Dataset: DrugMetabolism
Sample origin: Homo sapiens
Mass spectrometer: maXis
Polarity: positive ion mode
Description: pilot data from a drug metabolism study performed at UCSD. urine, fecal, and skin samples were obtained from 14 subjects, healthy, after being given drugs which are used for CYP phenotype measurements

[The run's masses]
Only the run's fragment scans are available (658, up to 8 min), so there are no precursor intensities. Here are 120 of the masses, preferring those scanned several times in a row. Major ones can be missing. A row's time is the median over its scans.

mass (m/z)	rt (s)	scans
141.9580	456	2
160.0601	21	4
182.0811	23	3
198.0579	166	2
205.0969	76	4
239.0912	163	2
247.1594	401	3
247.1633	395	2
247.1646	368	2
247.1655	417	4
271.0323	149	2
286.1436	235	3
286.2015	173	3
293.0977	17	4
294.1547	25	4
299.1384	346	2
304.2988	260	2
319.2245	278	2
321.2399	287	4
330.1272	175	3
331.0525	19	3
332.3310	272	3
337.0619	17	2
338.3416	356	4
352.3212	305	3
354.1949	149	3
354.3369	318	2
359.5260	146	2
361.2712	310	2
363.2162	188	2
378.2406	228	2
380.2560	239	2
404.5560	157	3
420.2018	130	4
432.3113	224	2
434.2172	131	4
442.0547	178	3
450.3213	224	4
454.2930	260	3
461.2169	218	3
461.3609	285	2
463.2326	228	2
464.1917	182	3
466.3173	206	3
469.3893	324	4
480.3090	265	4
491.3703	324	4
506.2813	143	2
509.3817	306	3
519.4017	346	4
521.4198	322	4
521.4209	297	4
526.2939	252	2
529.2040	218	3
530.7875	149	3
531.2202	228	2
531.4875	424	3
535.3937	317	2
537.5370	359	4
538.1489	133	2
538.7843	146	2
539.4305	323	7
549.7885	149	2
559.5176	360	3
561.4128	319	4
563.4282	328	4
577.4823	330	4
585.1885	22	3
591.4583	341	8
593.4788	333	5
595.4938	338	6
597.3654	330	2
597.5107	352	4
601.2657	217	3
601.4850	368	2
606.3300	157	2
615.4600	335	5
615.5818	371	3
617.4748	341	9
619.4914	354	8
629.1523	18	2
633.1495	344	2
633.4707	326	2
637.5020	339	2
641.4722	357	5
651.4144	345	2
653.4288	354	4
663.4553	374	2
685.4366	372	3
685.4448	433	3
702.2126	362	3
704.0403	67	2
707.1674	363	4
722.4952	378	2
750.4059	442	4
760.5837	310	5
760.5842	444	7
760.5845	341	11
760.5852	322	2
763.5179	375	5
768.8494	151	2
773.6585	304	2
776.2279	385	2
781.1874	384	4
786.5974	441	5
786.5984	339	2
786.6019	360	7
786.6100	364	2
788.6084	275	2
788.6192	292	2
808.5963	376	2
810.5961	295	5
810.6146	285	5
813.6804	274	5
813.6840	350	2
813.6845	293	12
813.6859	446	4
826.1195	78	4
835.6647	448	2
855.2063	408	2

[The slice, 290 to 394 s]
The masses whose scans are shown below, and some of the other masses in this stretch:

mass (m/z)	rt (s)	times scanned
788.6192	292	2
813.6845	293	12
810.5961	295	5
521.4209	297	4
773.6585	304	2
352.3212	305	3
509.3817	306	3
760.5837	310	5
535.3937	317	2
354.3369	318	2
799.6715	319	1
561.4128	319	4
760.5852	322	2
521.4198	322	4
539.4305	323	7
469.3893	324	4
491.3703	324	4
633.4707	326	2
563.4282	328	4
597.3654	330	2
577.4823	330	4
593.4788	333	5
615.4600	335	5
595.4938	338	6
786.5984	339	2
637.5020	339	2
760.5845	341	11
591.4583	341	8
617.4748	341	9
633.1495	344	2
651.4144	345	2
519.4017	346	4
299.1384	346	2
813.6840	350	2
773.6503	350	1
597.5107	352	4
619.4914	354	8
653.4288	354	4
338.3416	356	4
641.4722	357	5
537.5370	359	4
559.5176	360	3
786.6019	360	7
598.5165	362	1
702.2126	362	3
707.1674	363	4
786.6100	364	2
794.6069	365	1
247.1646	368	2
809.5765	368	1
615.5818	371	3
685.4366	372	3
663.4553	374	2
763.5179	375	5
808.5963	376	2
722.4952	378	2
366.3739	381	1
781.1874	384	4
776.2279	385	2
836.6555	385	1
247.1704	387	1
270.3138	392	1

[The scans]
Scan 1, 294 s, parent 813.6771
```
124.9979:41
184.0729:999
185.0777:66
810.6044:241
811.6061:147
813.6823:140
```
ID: Likely formula C47H93N2O6P ([M+H]+, ion C47H94N2O6P+). Confidence 0.93.

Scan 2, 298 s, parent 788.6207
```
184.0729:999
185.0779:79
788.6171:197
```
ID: Likely formula C44H86NO8P ([M+H]+, ion C44H87NO8P+). Confidence 0.98. Likely class: Glycerophospholipids.

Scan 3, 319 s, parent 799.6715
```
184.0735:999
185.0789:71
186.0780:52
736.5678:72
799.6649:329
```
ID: Fragments are those of a sphingomyelin. Mass fits SM 41:2;O2, C46H91N2O6P, as [M+H]+. Sum composition; the individual chains are not resolved.

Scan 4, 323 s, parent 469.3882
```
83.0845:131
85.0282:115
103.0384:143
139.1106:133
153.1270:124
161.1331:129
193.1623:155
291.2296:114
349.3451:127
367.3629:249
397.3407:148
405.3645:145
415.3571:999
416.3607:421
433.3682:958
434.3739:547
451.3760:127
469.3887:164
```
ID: Tentative composition C28H53O5+. Confidence 0.74.
Assigned peaks:
469.3887: precursor
451.3760: C28H51O4+ (loss of H2O)
433.3682: C28H49O3+ (loss of 2 H2O)
415.3571: C28H47O2+ (loss of 3 H2O)
397.3407: C28H45O+
349.3451: C24H45O+
161.1331: C12H17+
153.1270: C10H17O+
139.1106: C9H15O+
103.0384: C4H7O3+
85.0282: C4H5O2+
83.0845: C6H11+

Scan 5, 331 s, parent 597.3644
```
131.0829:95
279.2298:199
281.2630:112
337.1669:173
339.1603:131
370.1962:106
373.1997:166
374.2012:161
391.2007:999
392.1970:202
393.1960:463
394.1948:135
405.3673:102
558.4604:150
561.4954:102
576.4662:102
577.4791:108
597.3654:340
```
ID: Tentative composition C33H49N4O6+. This spectrum alone may not be enough to confirm it. Confidence 0.59.
Assigned peaks:
597.3654: precursor
394.1948: C19H28N3O6+
392.1970: C23H26N3O3+
391.2007: C24H27N2O3+
373.1997: C22H29O5+
339.1603: C21H23O4+
337.1669: C19H21N4O2+
279.2298: C18H31O2+
Ranked candidates for C33H48N4O6 [M+H]+:
Stercobilinogen, CCC1C(=O)NC(Cc2[nH]c(Cc3[nH]c(CC4NC(=O)C(C)C4CC)c(C)c3CCC(=O)O)c(CCC(=O)O)c2C)C1C 0.29
other 0.71

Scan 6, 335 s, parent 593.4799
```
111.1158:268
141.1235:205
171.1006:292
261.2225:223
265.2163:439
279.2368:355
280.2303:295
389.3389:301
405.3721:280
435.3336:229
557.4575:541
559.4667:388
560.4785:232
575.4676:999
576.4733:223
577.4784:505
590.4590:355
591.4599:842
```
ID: The ion is C36H65O6+. This scan alone may not settle the call.

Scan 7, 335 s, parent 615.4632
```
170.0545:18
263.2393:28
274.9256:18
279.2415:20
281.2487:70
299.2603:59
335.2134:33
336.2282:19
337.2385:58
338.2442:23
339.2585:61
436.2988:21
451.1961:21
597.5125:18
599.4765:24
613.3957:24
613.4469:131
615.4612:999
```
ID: Tentative composition C38H63O6+. This scan alone may not settle the call.

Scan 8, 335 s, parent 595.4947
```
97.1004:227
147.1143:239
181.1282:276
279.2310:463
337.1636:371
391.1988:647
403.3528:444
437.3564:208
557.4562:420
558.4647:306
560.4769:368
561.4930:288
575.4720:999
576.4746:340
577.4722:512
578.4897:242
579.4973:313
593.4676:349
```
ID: Tentative composition C36H67O6+. This scan alone may not settle the call.

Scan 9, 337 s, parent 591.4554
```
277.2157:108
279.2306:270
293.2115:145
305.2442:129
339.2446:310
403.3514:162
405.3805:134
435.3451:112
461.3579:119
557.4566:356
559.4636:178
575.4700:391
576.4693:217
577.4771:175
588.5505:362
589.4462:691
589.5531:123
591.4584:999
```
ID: Tentative composition C36H63O6+. This scan alone may not settle the call.

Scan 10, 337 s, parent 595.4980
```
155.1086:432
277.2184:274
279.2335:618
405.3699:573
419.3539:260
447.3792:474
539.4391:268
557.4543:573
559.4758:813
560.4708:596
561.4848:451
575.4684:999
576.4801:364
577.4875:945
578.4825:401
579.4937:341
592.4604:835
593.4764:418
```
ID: Tentative composition C36H67O6+. This scan alone may not settle the call.

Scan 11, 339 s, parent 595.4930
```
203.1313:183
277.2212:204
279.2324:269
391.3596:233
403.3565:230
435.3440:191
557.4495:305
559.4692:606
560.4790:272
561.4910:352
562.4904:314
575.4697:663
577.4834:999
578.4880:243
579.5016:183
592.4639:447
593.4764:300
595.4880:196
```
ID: Tentative composition C36H67O6+.

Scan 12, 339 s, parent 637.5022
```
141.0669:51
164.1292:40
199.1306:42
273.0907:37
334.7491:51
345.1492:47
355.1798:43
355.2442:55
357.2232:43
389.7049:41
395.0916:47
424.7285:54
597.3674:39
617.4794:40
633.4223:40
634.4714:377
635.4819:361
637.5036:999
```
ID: Candidate ion formulas, none certain: C38H69O7+ 0.34.

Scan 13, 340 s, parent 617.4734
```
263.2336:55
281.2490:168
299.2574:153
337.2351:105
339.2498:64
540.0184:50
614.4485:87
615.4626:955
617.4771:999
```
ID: Tentative composition C36H66NaO6+. Another ion of the same compound would help confirm this.

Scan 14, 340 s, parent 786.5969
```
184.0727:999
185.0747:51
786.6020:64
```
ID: Fragments are those of a phosphatidylcholine. Mass fits PC 36:2, C44H84NO8P, as [M+H]+.
Assigned peaks:
786.6020: precursor
184.0727: C5H15NO4P+

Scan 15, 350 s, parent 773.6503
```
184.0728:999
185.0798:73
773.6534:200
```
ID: Lipid: SM 39:1;O2 (C44H89N2O6P, [M+H]+).
Assigned peaks:
773.6534: precursor
184.0728: C5H15NO4P+

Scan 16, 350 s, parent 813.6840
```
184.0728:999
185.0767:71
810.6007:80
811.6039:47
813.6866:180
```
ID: Fragments are those of a sphingomyelin. Mass fits SM 42:2;O2, C47H93N2O6P, as [M+H]+.
Assigned peaks:
813.6866: precursor
184.0728: C5H15NO4P+

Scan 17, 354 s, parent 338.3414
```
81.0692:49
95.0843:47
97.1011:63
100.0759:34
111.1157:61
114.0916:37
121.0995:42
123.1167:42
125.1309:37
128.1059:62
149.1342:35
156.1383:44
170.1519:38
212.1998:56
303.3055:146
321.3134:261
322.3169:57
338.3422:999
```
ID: Likely formula C22H43NO ([M+H]+, ion C22H44NO+). Confidence 0.96.
Assigned peaks:
338.3422: precursor
321.3134: C22H41O+ (loss of NH3)
303.3055: C22H39+ (loss of H2O + NH3)
212.1998: C13H26NO+
170.1519: C10H20NO+
156.1383: C9H18NO+
128.1059: C7H14NO+
125.1309: C9H17+
123.1167: C9H15+
121.0995: C9H13+
114.0916: C6H12NO+
111.1157: C8H15+
100.0759: C5H10NO+
97.1011: C7H13+
95.0843: C7H11+
81.0692: C6H9+

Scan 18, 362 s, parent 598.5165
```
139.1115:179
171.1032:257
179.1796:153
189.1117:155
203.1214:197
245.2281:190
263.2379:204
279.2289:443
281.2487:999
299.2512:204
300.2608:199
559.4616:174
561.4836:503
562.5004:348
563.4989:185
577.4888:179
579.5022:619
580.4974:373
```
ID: Tentative composition C36H69O6+. What was isolated is the M+1 isotope of that ion.

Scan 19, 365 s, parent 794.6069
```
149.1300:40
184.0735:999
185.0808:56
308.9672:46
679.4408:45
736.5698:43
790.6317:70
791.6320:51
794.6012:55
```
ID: Level 3: PC O-38:5 | C46H84NO7P | [M+H]+.
Assigned peaks:
794.6012: precursor
185.0808: C9H13O4+

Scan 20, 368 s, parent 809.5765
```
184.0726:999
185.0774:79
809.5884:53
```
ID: Tentative composition C43H83N2NaO8P+. Another ion of the same compound would help confirm this. Confidence 0.67.

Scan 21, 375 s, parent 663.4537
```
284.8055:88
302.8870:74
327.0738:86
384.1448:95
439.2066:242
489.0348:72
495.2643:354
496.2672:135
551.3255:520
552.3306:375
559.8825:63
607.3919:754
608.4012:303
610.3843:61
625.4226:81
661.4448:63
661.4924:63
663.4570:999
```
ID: Formula C42H63O4P, ion [M+H]+. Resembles Tris(2,4-di-tert-butylphenyl)phosphate (CC(C)(C)c1ccc(OP(=O)(Oc2ccc(C(C)(C)C)cc2C(C)(C)C)Oc2ccc(C(C)(C)C)cc2C(C)(C)C)c(C(C)(C)C)c1) but not peak for peak; possibly an isomer.
Assigned peaks:
663.4570: precursor
607.3919: C38H56O4P+ (loss of C4H8)
551.3255: C34H48O4P+
495.2643: C30H40O4P+
327.0738: C18H16O4P+

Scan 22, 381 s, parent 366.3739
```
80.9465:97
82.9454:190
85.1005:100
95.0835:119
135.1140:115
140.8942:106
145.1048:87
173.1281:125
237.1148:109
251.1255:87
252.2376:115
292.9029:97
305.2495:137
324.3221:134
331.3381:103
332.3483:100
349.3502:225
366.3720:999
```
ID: Tentative composition C24H48NO+. This scan alone may not settle the call.

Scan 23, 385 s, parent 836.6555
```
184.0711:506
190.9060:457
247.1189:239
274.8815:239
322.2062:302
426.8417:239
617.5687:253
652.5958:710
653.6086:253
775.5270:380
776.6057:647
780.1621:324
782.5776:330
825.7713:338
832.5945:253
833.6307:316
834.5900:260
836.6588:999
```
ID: Precursor ion composition C49H91NO7P+; no structure assigned.
Assigned peaks:
836.6588: precursor
184.0711: C5H15NO4P+

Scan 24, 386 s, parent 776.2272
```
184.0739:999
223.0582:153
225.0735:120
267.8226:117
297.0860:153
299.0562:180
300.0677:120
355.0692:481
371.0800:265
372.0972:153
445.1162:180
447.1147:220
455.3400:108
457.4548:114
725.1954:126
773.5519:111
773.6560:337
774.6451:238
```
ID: Reads as siloxane background ion. This scan alone may not settle the call. Confidence 0.93.

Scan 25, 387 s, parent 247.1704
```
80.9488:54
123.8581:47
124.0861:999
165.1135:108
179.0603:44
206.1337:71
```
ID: Tentative composition C16H23O2+. This scan alone may not settle the call. Confidence 0.72.

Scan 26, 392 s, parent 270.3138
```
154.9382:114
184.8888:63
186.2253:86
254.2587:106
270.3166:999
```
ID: Tentative composition C18H40N+.

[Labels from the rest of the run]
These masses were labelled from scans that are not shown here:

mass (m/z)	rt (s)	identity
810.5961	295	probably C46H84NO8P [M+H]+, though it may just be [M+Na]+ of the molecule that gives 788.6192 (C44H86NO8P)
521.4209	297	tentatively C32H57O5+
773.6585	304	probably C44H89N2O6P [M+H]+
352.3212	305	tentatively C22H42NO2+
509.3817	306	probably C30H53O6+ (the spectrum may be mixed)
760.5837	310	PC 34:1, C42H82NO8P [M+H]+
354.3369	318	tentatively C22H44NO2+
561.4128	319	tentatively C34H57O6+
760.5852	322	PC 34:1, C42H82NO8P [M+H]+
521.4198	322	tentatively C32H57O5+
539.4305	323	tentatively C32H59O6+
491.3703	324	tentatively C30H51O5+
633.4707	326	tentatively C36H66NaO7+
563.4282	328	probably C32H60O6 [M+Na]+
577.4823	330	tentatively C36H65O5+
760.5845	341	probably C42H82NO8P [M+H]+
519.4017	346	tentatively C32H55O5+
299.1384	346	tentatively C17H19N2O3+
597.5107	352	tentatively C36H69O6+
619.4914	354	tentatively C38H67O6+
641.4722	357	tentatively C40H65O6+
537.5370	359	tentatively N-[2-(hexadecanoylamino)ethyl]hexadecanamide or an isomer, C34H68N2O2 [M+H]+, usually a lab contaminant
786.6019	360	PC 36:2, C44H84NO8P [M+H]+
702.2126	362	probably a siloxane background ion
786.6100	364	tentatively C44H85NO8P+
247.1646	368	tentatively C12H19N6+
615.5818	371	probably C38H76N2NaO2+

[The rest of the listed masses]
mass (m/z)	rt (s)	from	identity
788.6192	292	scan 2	probably C44H86NO8P [M+H]+
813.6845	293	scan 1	probably C47H93N2O6P [M+H]+
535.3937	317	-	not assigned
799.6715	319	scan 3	SM 41:2;O2, C46H91N2O6P [M+H]+
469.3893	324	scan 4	tentatively C28H53O5+
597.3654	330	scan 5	tentatively C33H49N4O6+
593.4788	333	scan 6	probably C36H65O6+
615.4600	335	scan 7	tentatively C38H63O6+
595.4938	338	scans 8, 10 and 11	tentatively C36H67O6+
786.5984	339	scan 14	PC 36:2, C44H84NO8P [M+H]+
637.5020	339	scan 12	not assigned
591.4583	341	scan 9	tentatively C36H63O6+
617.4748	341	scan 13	tentatively C36H66NaO6+
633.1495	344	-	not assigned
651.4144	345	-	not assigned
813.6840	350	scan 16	SM 42:2;O2, C47H93N2O6P [M+H]+
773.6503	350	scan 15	SM 39:1;O2, C44H89N2O6P [M+H]+
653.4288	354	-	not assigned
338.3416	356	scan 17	probably C22H43NO [M+H]+
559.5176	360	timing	probably [M+Na]+ of the molecule that gives 537.5370 (tentatively N-[2-(hexadecanoylamino)ethyl]hexadecanamide or an isomer), usually a lab contaminant
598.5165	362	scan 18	perhaps an isotope peak of C36H69O6+
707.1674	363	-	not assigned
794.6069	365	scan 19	PC O-38:5, C46H84NO7P [M+H]+
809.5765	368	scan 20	tentatively C43H83N2NaO8P+
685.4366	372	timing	probably [M+Na]+ of the molecule that gives 663.4553 (tentatively Tris(2,4-di-tert-butylphenyl)phosphate or an isomer), usually a lab contaminant
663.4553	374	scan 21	tentatively Tris(2,4-di-tert-butylphenyl)phosphate or an isomer, C42H63O4P [M+H]+, usually a lab contaminant
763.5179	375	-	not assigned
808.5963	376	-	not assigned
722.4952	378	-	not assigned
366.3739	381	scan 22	tentatively C24H48NO+
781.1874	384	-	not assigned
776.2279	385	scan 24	probably a siloxane background ion
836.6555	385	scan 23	C49H91NO7P+
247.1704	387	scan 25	tentatively C16H23O2+
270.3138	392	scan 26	tentatively C18H40N+

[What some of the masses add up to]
- At 359 s, 2 masses probably come from one molecule, tentatively N-[2-(hexadecanoylamino)ethyl]hexadecanamide or an isomer (C34H68N2O2), usually a lab contaminant: 537.5370 [M+H]+ and 559.5176 [M+Na]+.
- At 374 s, 2 masses probably come from one molecule, tentatively Tris(2,4-di-tert-butylphenyl)phosphate or an isomer (C42H63O4P), usually a lab contaminant: 663.4553 [M+H]+ and 685.4366 [M+Na]+.